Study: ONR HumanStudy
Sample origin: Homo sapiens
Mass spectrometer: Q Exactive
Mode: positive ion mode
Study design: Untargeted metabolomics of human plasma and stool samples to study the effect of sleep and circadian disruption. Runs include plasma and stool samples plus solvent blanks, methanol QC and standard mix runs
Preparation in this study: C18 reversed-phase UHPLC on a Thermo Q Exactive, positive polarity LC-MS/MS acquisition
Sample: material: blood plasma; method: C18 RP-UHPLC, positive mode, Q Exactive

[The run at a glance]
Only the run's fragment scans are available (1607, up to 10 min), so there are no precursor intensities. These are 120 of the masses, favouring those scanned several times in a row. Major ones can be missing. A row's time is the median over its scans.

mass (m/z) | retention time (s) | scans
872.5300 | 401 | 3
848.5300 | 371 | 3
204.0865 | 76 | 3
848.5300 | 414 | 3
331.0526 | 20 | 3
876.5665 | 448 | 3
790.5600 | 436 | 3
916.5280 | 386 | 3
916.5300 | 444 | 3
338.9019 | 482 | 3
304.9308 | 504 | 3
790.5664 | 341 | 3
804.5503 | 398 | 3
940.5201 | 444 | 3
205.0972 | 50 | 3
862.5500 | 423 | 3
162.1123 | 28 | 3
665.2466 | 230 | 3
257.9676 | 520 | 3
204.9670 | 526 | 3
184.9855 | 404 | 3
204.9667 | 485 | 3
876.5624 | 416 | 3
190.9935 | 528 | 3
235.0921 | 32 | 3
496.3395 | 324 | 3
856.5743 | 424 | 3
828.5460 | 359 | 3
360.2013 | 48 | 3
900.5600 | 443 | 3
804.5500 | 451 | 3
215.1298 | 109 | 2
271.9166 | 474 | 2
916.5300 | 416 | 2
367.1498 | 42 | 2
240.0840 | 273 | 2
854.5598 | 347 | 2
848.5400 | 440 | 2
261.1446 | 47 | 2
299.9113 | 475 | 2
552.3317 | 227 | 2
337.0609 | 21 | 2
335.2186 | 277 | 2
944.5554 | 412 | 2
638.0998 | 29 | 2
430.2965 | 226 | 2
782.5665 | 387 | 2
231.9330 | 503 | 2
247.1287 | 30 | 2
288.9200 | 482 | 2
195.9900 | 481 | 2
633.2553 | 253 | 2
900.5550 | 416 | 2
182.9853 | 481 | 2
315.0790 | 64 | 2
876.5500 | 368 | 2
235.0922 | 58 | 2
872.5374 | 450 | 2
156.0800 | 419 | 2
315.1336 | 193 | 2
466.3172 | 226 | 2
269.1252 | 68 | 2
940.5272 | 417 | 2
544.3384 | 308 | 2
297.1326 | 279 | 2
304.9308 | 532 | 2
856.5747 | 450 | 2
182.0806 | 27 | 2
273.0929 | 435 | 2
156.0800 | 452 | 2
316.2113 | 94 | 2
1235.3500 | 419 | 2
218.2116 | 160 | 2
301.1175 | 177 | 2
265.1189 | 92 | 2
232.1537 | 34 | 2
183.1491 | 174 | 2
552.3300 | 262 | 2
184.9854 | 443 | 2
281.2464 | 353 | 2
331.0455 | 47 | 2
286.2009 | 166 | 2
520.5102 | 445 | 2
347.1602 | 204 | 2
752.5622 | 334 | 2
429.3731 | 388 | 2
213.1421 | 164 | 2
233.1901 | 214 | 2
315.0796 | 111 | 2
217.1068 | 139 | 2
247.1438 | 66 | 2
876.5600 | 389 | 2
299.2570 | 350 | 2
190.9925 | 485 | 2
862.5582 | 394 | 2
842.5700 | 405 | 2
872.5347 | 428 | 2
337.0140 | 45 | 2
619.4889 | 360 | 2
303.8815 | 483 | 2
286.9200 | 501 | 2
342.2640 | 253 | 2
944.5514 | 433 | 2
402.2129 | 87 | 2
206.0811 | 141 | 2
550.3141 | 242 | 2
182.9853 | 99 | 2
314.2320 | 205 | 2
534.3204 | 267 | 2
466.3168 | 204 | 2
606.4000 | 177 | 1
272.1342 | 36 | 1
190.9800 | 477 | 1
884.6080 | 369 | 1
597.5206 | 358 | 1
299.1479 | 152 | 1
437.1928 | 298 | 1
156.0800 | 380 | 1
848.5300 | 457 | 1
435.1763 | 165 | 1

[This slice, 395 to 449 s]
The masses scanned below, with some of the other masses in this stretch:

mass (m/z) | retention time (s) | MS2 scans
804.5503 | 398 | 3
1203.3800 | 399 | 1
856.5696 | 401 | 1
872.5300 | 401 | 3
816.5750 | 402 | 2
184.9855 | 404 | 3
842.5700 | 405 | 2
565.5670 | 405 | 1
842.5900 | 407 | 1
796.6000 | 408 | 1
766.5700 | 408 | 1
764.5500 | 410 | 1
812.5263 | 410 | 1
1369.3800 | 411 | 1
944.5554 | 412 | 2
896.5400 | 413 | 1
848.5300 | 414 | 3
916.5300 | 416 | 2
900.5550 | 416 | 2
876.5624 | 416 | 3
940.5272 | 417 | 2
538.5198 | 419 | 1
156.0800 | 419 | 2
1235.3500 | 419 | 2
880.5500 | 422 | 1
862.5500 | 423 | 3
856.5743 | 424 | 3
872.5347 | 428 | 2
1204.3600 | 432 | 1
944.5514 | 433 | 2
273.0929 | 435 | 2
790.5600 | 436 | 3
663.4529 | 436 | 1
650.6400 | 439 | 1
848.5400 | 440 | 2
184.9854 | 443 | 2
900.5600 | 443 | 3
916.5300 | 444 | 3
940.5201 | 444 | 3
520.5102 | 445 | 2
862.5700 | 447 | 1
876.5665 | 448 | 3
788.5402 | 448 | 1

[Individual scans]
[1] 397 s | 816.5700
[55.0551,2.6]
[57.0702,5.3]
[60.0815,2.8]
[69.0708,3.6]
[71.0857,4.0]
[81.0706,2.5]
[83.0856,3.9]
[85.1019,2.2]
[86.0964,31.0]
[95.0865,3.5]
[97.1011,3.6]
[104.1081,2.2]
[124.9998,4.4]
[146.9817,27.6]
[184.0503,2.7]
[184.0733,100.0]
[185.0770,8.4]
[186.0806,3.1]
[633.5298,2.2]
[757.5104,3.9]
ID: Likely the lipid PC 36:3;O2 (C44H82NO10P, [M+H]+).
Peaks: 57.0702 C4H9+; 71.0857 C5H11+; 86.0964 C5H12N+; 124.9998 C2H6O4P+; 184.0733 C5H15NO4P+

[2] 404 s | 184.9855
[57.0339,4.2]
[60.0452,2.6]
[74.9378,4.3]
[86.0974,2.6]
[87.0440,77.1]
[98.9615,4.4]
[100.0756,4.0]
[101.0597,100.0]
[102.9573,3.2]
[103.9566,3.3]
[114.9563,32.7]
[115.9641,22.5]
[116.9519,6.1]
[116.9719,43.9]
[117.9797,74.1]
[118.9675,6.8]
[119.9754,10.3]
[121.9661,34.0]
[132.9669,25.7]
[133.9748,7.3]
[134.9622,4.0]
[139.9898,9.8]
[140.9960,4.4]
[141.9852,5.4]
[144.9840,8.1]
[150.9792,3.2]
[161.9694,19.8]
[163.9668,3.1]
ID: Reads as inorganic or metal-containing ion.

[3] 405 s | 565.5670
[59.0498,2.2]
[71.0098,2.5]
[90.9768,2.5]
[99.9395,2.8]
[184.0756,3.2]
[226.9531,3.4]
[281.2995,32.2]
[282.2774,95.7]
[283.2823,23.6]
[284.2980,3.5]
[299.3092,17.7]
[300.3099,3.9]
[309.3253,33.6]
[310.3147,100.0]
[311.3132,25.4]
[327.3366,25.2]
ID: Tentative composition C36H73N2O2+. This spectrum alone may not be enough to confirm it. Some main peaks are unassigned, so the spectrum may be mixed.

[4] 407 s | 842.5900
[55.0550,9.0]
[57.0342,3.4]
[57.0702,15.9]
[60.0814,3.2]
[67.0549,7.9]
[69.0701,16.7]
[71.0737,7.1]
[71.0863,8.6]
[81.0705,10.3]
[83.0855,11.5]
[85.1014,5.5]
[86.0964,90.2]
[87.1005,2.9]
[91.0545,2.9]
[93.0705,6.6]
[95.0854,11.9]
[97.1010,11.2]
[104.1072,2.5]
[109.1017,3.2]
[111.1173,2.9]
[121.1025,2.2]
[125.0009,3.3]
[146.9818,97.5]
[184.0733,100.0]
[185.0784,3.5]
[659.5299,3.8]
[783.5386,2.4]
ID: A weak lead: PC 38:4;O2, C46H84NO10P, [M+H]+.
Peaks: 55.0550 C4H7+; 57.0702 C4H9+; 67.0549 C5H7+; 69.0701 C5H9+; 71.0863 C5H11+; 81.0705 C6H9+; 83.0855 C6H11+; 85.1014 C6H13+; 86.0964 C5H12N+; 93.0705 C7H9+; 95.0854 C7H11+; 97.1010 C7H13+; 184.0733 C5H15NO4P+

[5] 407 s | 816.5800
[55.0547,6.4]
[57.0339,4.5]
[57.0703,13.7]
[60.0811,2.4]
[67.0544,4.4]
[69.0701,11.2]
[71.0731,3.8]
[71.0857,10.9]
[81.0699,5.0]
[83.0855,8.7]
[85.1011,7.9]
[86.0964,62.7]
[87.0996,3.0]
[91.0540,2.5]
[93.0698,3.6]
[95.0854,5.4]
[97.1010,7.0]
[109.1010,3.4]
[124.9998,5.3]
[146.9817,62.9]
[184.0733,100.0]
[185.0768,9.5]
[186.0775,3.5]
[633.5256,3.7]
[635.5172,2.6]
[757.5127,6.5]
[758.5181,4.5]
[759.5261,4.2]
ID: Fragments with one fitting formula: 97.1010 C7H13+, 95.0854 C7H11+, 86.0964 C5H12N+, 85.1011 C6H13+, 83.0855 C6H11+, 81.0699 C6H9+, 71.0857 C5H11+, 69.0701 C5H9+, 57.0703 C4H9+, 55.0547 C4H7+.

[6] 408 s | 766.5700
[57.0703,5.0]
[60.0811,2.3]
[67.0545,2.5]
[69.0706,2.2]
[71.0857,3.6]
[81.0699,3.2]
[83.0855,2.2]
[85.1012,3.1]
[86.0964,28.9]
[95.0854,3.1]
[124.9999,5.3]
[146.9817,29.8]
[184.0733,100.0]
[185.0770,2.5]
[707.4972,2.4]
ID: Tentative composition C44H81NO7P+. Likely class: Glycerophospholipids.
Peaks: 57.0703 C4H9+; 86.0964 C5H12N+; 124.9999 C2H6O4P+; 184.0733 C5H15NO4P+

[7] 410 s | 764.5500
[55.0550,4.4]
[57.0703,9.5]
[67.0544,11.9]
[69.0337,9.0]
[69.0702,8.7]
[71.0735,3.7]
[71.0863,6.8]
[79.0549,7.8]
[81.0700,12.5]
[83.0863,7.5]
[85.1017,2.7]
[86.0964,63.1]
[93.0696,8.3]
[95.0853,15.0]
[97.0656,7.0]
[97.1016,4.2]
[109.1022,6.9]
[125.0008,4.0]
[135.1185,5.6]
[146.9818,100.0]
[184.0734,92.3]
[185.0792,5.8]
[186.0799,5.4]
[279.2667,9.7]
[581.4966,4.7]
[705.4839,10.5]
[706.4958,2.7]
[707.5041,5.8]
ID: Tentative composition C42H80NNaO7P+.
Peaks: 55.0550 C4H7+; 57.0703 C4H9+; 67.0544 C5H7+; 69.0337 C4H5O+; 69.0702 C5H9+; 71.0863 C5H11+; 79.0549 C6H7+; 81.0700 C6H9+; 83.0863 C6H11+; 86.0964 C5H12N+; 93.0696 C7H9+; 95.0853 C7H11+; 97.0656 C6H9O+; 97.1016 C7H13+; 146.9818 C2H5NaO4P+; 705.4839 C39H71NaO7P+ (loss of C3H9N)

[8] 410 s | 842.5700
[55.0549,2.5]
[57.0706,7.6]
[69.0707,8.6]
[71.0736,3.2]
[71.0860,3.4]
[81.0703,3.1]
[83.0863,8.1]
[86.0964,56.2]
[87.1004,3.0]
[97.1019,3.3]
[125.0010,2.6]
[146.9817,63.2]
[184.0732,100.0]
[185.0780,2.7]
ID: Tentative composition C47H82NNaO8P+.
Peaks: 57.0706 C4H9+; 69.0707 C5H9+; 83.0863 C6H11+; 86.0964 C5H12N+; 146.9817 C2H5NaO4P+

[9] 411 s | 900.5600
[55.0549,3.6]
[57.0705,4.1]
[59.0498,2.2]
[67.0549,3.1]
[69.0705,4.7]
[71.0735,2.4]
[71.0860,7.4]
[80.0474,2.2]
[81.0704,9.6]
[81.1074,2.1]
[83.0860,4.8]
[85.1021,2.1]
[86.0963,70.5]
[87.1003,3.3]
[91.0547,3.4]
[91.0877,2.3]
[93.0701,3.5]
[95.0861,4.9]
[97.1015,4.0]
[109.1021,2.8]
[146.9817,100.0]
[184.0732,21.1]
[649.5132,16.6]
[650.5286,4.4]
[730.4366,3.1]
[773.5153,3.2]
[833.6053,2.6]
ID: Fragments with one fitting formula: 86.0963 C5H12N+, 81.0704 C6H9+, 71.0860 C5H11+.

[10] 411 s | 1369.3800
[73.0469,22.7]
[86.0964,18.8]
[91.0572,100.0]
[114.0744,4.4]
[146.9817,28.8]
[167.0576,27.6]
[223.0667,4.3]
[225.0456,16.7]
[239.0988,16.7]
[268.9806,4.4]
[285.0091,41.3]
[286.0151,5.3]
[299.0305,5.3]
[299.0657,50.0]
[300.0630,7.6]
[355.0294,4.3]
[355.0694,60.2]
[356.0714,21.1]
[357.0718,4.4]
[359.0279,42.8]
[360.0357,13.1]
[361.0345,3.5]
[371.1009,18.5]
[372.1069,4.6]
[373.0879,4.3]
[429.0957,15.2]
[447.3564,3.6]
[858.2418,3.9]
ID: Reads as siloxane background ion.

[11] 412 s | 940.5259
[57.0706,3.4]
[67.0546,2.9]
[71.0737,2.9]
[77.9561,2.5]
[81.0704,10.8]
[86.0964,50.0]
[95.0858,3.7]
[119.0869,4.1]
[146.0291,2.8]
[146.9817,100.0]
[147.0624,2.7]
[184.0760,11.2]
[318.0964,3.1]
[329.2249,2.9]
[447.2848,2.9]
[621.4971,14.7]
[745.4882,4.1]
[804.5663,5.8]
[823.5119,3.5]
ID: Fragments with one fitting formula: 86.0964 C5H12N+, 81.0704 C6H9+.

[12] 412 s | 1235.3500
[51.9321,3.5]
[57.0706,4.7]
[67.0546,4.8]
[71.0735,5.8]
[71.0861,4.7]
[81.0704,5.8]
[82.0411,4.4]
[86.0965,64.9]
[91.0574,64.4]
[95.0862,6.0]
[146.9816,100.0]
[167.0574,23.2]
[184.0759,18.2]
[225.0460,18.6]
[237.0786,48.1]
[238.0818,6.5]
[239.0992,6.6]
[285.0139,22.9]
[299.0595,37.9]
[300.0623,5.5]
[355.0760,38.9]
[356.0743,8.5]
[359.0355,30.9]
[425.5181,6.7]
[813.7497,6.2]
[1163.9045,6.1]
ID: Fragments with one fitting formula: 95.0862 C7H11+, 86.0965 C5H12N+, 81.0704 C6H9+.

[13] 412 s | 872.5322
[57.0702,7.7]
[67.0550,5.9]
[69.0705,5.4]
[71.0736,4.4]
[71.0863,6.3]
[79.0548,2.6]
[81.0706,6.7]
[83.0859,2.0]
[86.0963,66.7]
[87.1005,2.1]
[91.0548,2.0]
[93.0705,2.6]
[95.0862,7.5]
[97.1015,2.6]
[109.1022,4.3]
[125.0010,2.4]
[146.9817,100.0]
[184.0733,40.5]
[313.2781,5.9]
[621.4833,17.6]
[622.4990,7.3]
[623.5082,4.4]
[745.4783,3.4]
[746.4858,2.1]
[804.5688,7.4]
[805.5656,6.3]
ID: Fragments with one fitting formula: 95.0862 C7H11+, 86.0963 C5H12N+, 81.0706 C6H9+, 71.0863 C5H11+, 69.0705 C5H9+, 67.0550 C5H7+, 57.0702 C4H9+.

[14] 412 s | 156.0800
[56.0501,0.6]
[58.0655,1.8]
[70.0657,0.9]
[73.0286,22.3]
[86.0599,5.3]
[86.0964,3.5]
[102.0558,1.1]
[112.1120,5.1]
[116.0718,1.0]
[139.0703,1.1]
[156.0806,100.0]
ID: No confident match or formula.

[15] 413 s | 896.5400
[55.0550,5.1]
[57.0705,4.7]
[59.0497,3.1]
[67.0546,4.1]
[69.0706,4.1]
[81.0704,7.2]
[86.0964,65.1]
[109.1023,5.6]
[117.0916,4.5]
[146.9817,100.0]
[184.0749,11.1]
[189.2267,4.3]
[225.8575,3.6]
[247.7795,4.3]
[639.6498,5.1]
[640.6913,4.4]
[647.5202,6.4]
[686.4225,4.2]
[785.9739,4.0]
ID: Fragments with one fitting formula: 86.0964 C5H12N+, 81.0704 C6H9+, 55.0550 C4H7+.

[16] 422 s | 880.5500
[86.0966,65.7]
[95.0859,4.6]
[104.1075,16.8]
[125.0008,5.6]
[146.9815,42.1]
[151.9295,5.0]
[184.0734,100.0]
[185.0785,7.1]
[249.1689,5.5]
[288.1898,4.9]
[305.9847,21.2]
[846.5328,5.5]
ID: Fragments with one fitting formula: 104.1075 C5H14NO+, 86.0966 C5H12N+. Possible markers: 104.1075 (choline).

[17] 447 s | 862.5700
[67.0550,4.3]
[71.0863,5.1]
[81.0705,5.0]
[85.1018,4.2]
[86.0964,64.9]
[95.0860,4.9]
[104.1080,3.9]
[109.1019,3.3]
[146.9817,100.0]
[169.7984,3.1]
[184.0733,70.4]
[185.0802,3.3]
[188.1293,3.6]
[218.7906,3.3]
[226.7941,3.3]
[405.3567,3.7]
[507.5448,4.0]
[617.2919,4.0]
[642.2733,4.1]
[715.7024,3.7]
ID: Fragments with one fitting formula: 86.0964 C5H12N+, 71.0863 C5H11+.

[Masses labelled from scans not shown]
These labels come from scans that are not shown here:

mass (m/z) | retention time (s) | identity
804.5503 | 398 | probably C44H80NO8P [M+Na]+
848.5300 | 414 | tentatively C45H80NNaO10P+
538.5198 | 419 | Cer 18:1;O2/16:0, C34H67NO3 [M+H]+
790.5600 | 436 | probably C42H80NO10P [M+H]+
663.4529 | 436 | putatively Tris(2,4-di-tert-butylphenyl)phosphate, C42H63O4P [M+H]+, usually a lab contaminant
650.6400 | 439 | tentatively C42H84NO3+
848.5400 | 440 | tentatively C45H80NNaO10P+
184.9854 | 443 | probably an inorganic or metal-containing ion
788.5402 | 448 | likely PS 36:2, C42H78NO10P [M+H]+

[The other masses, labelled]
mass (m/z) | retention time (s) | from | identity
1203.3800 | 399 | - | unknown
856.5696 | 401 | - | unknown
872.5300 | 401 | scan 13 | unknown
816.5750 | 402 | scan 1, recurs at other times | likely PC 36:3;O2, C44H82NO10P [M+H]+ (perhaps background, or a peak's tail)
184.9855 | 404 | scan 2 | probably an inorganic or metal-containing ion
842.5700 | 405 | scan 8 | tentatively C47H82NNaO8P+
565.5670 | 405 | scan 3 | tentatively C36H73N2O2+ (the spectrum may be mixed)
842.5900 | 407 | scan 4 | tentatively PC 38:4;O2, C46H84NO10P [M+H]+
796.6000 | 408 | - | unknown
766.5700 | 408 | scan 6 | tentatively C44H81NO7P+
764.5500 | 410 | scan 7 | tentatively C42H80NNaO7P+
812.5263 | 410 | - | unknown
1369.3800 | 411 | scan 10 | probably a siloxane background ion
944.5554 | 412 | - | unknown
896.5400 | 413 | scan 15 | unknown
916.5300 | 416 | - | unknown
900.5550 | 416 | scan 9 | unknown
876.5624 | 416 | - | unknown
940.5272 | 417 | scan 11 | unknown
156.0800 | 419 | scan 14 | unknown
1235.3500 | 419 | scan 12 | unknown
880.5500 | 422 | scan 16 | unknown
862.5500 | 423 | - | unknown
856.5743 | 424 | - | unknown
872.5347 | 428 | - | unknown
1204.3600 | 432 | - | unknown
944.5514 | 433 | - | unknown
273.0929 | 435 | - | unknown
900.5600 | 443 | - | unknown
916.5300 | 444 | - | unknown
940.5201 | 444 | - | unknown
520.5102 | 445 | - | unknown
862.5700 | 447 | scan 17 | unknown
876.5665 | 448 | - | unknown